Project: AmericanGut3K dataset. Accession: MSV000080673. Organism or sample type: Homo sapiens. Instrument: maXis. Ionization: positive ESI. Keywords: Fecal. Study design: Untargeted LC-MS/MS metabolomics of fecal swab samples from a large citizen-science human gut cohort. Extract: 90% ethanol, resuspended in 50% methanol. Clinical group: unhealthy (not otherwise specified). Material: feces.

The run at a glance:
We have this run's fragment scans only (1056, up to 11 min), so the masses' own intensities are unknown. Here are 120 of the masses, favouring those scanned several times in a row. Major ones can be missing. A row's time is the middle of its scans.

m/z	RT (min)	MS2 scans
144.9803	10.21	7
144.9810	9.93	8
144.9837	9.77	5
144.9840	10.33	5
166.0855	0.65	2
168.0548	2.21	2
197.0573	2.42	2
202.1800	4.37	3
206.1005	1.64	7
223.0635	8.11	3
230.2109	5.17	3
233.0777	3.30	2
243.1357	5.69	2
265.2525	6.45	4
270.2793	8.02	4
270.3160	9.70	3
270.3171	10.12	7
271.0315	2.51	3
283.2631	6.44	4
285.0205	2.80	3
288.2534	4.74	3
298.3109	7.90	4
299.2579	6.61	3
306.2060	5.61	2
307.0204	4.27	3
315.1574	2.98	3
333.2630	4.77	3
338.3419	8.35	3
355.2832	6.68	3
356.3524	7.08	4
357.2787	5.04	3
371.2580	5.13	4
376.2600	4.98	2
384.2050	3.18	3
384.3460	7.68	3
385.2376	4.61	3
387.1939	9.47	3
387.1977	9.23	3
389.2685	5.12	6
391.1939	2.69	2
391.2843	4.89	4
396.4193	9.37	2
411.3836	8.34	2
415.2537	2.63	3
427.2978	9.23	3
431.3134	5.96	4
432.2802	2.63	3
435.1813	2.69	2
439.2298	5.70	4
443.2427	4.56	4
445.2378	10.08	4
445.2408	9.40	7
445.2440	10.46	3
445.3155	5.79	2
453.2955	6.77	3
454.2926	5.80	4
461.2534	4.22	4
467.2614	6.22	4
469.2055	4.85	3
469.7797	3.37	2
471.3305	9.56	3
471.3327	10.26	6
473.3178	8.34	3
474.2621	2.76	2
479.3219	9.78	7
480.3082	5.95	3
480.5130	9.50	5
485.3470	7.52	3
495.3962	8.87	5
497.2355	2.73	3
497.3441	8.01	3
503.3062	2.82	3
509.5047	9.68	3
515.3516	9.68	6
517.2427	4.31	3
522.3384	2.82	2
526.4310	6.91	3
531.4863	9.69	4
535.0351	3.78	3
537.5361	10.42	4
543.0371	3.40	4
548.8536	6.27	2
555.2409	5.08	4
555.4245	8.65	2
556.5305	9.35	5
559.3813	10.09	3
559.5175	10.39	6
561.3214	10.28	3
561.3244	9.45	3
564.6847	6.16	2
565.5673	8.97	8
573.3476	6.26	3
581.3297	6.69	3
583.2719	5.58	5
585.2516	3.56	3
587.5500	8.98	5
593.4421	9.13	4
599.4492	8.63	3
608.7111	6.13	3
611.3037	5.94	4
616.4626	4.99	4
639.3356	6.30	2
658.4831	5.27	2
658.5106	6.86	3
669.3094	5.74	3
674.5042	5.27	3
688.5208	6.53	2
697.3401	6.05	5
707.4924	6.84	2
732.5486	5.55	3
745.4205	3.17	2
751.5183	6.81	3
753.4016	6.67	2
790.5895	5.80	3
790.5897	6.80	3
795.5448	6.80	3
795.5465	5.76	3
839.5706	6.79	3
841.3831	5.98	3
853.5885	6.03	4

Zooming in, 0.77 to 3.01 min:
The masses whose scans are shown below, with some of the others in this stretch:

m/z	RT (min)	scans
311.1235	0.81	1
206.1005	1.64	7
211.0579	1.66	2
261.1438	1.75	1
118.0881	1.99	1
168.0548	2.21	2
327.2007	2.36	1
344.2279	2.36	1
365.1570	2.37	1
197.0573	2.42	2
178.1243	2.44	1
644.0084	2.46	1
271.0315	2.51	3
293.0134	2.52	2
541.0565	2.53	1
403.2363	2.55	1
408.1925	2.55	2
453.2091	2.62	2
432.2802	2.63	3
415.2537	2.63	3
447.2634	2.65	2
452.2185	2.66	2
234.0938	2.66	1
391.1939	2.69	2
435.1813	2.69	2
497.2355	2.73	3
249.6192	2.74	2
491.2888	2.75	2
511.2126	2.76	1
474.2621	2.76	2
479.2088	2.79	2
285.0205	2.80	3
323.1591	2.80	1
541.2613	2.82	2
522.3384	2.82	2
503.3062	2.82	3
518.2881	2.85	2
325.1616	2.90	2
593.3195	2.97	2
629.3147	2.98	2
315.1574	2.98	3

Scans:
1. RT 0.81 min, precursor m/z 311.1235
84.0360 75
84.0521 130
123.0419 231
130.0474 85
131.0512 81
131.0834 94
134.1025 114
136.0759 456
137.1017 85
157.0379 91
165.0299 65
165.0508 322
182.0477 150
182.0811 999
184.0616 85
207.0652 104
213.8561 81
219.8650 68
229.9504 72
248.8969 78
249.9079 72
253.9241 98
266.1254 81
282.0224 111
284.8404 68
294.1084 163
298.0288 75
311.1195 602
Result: Losses from the precursor: C5H7NO3 to 182.0811. Low-mass fragments fit 136.0759 C8H10NO+. Often a marker: 136.0759 (tyrosine immonium); isomers are possible. No formula scored well. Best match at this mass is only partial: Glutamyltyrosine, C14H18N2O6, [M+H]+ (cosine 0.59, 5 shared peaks).

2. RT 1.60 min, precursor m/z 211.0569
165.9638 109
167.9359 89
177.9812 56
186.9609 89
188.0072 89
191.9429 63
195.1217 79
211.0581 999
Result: Ion formula probably C8H12NaO5+. This ion alone may not settle the call.

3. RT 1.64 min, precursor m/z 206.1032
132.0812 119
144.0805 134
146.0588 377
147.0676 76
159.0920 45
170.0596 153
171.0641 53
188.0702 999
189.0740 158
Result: Low-mass fragments fit 144.0805 C10H10N+. No formula scored well. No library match.

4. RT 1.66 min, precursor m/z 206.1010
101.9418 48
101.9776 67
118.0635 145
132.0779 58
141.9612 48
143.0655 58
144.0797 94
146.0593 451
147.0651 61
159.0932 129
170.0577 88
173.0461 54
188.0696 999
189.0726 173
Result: [M+H]+ of C11H12N2O2, probably Tryptophan, NC(Cc1c[nH]c2ccccc12)C(=O)O. Confidence 0.76. Class: Indoles and derivatives. What was isolated is the M+1 isotope of that ion.

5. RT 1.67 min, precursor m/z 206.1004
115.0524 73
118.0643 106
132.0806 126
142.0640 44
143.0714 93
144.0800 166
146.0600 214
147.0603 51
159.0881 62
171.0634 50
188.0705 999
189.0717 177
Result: [M+H]+ of C11H12N2O2, probably Tryptophan, NC(Cc1c[nH]c2ccccc12)C(=O)O. Confidence 0.86. Class: Indoles and derivatives. What was isolated is the M+1 isotope of that ion.

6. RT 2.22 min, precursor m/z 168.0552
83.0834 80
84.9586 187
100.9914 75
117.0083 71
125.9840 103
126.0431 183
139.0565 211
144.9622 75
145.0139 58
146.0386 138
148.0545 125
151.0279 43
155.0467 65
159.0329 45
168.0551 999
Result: Losses from the precursor: NH3 to 151.0279. No formula scored well. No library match.

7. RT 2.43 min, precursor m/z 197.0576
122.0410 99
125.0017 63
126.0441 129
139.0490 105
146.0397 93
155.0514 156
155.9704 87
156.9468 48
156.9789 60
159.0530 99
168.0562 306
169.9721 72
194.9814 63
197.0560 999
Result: Ion formula probably C11H10NaO2+. This ion alone may not settle the call.

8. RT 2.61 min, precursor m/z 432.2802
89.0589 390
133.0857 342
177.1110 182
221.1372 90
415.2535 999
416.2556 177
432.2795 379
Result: [M+NH4]+ of C18H38O10, probably Nonaethylene glycol, OCCOCCOCCOCCOCCOCCOCCOCCOCCO. Confidence 0.87. Class: Organooxygen compounds.
Assigned peaks:
89.0589 C4H9O2+
133.0857 C6H13O3+
177.1110 C8H17O4+
221.1372 C10H21O5+
415.2535 C18H39O10+ (NH3 lost)
432.2795 C18H42NO10+ precursor
Possible structures for C18H38O10 [M+NH4]+ (probability):
Nonaethylene glycol, OCCOCCOCCOCCOCCOCCOCCOCCOCCO (0.87)
none of these (0.13)

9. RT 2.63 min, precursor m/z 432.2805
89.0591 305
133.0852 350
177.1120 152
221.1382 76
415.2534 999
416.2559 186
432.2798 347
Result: [M+NH4]+ of C18H38O10, probably Nonaethylene glycol, OCCOCCOCCOCCOCCOCCOCCOCCOCCO. Confidence 0.87. Class: Organooxygen compounds.
Assigned peaks:
89.0591 C4H9O2+
133.0852 C6H13O3+
177.1120 C8H17O4+
221.1382 C10H21O5+
415.2534 C18H39O10+ (NH3 lost)
432.2798 C18H42NO10+ precursor
Possible structures for C18H38O10 [M+NH4]+ (probability):
Nonaethylene glycol, OCCOCCOCCOCCOCCOCCOCCOCCOCCO (0.87)
none of these (0.13)

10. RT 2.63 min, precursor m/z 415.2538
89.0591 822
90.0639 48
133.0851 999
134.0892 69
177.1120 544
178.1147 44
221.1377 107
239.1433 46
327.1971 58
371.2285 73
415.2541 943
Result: Appears at about the same time as scan 8, and together they fit one molecule, C18H38O10, as [M+NH4]+ there and [M+H]+ here. Neutral formula C18H38O10 ([M+H]+); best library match Nonaethylene glycol, SMILES OCCOCCOCCOCCOCCOCCOCCOCCOCCO. (Organooxygen compounds).
Assigned peaks:
89.0591 C4H9O2+
133.0851 C6H13O3+
177.1120 C8H17O4+
221.1377 C10H21O5+ (C8H18O5 lost)
371.2285 C16H35O9+ (C2H4O lost)
415.2541 C18H39O10+ precursor

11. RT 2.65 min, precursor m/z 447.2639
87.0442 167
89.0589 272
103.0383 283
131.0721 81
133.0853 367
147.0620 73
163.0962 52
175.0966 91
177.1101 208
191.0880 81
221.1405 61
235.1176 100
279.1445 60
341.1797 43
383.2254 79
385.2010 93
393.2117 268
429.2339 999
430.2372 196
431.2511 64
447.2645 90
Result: Low-mass fragments fit 103.0383 C4H7O3+, 89.0589 C4H9O2+, 87.0442 C4H7O2+. Often a marker: 89.0589 (polyethylene glycol unit); isomers are possible. No formula scored well. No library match.

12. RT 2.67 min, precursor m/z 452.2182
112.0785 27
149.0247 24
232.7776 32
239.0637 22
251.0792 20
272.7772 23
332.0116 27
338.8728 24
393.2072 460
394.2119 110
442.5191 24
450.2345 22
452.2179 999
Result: Tentative formulas, best first: C25H30N3O5+, score 0.19. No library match.

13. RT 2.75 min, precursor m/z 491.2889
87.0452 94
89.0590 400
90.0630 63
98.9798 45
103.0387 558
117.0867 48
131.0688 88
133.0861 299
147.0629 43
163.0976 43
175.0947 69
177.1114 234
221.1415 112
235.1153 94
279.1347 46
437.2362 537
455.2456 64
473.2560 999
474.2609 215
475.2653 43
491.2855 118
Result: Ion formula probably C28H44O5P+. This spectrum alone may not be enough to confirm it.

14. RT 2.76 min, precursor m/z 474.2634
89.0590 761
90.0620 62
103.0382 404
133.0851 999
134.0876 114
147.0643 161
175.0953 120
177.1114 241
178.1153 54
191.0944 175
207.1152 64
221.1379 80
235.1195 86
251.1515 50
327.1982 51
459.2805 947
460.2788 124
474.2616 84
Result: Low-mass fragments fit 103.0382 C4H7O3+, 89.0590 C4H9O2+. Often a marker: 89.0590 (polyethylene glycol unit); isomers are possible. No formula scored well. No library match.

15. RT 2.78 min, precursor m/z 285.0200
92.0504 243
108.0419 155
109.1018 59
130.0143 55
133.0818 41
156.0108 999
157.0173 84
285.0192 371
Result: [M+H]+ of C10H9ClN4O2S; probably Sulfachloropyridazine, Nc1ccc(S(=O)(=O)Nc2ccc(Cl)nn2)cc1 or a near isomer. Confidence 0.82. Class: Benzene and substituted derivatives. A better scan would help confirm this.
Assigned peaks:
108.0419 C4H4N4+•
156.0108 C6H6NO2S+ (C4H4ClN3 lost)
157.0173 C4H5N4OS+ (C6H5ClO lost)
285.0192 C10H10ClN4O2S+ precursor

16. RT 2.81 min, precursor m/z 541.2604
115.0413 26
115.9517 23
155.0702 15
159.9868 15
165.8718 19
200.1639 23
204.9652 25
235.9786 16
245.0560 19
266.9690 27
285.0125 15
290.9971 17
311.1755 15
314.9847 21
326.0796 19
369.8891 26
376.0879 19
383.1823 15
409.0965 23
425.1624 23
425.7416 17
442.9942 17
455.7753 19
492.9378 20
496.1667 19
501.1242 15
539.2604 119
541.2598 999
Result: Ion formula probably C22H46KO12+. A better scan would help confirm this.

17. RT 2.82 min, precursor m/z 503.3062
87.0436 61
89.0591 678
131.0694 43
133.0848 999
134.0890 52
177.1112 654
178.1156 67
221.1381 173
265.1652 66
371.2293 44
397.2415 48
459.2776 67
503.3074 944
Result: C22H46O12, seen as [M+H]+. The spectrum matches undecaethylene glycol, OCCOCCOCCOCCOCCOCCOCCOCCOCCOCCOCCO (MSI level 2). Compound class: Organic oxygen compounds / Organooxygen compounds.
Assigned peaks:
87.0436 C4H7O2+
89.0591 C4H9O2+
131.0694 C6H11O3+
133.0848 C6H13O3+
177.1112 C8H17O4+
221.1381 C10H21O5+
265.1652 C12H25O6+
503.3074 C22H47O12+ precursor

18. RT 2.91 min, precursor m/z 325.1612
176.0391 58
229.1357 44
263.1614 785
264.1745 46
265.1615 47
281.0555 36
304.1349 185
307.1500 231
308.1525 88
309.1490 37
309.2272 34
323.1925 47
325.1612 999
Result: Ion formula probably C15H26NaO6+. Confidence 0.61.
Assigned peaks:
263.1614 C14H24NaO3+ (CH2O3 lost)
307.1500 C15H24NaO5+ (H2O lost)
325.1612 C15H26NaO6+ precursor

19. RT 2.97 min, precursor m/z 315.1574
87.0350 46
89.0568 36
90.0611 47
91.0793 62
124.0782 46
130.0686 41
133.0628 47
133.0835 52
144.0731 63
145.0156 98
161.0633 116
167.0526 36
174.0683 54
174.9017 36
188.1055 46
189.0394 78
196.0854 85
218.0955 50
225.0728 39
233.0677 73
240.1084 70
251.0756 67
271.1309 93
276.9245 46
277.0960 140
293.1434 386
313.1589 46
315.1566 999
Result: Ion formula probably C19H23O4+. A better scan would help confirm this.

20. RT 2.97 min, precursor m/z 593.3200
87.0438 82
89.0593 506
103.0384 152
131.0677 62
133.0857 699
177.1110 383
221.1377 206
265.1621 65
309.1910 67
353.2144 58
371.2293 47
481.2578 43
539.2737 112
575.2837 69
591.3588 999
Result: Low-mass fragments fit 103.0384 C4H7O3+, 89.0593 C4H9O2+, 87.0438 C4H7O2+. Often a marker: 89.0593 (polyethylene glycol unit); isomers are possible. No formula scored well. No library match.

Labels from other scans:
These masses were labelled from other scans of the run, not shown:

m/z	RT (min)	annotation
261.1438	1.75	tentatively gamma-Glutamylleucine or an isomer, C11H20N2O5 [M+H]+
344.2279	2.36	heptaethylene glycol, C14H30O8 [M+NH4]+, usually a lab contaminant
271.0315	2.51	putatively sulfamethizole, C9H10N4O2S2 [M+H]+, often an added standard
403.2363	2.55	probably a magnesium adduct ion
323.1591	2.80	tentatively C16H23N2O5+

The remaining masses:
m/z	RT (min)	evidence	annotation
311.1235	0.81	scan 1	unlabelled
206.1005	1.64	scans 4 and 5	perhaps an isotope peak of C11H13N2O2+
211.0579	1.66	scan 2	tentatively C8H12NaO5+
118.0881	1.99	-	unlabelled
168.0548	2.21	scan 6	unlabelled
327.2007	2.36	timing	probably [M+H]+ of the molecule that gives 344.2279 (heptaethylene glycol), usually a lab contaminant
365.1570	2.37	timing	probably [M+K]+ of the molecule that gives 344.2279 (heptaethylene glycol), usually a lab contaminant
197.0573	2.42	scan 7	tentatively C11H10NaO2+
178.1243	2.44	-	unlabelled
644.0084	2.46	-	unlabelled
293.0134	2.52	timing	probably [M+Na]+ of the molecule that gives 271.0315 (putatively sulfamethizole), often an added standard
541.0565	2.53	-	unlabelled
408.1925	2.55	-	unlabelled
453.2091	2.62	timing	probably [M+K]+ of the molecule that gives 415.2537 (putatively Nonaethylene glycol), usually a lab contaminant
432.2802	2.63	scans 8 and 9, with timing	probably [M+NH4]+ of the molecule that gives 415.2537 (putatively Nonaethylene glycol), usually a lab contaminant
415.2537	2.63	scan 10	putatively Nonaethylene glycol, C18H38O10 [M+H]+, usually a lab contaminant
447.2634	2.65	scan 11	unlabelled
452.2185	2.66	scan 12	unlabelled
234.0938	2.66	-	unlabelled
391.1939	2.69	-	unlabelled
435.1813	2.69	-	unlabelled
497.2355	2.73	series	likely a PEG-type polymer or detergent, in a series 44.026 Da apart in neutral mass
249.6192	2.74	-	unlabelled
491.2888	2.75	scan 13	tentatively C28H44O5P+
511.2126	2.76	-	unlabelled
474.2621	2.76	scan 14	unlabelled
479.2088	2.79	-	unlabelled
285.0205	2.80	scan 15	likely Sulfachloropyridazine or an isomer, C10H9ClN4O2S [M+H]+, often an added standard
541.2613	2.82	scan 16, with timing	probably [M+K]+ of the molecule that gives 503.3062 (putatively undecaethylene glycol), usually a lab contaminant
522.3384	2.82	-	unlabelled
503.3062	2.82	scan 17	putatively undecaethylene glycol, C22H46O12 [M+H]+, usually a lab contaminant
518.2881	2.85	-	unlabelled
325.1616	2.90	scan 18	tentatively C15H26NaO6+
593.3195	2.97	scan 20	unlabelled
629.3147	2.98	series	likely a PEG-type polymer or detergent, in a series 44.026 Da apart in neutral mass
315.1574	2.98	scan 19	tentatively C19H23O4+

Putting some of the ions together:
- At 2.36 min, 3 masses probably come from one molecule, heptaethylene glycol (C14H30O8), usually a lab contaminant: 344.2279 [M+NH4]+, 327.2007 [M+H]+ and 365.1570 [M+K]+.
- At 2.51 min, 2 masses probably come from one molecule, putatively sulfamethizole (C9H10N4O2S2), often an added standard: 271.0315 [M+H]+ and 293.0134 [M+Na]+.
- At 2.63 min, 3 masses probably come from one molecule, putatively Nonaethylene glycol (C18H38O10), usually a lab contaminant: 415.2537 [M+H]+, 432.2802 [M+NH4]+ and 453.2091 [M+K]+.
- At 2.82 min, 2 masses probably come from one molecule, putatively undecaethylene glycol (C22H46O12), usually a lab contaminant: 503.3062 [M+H]+ and 541.2613 [M+K]+.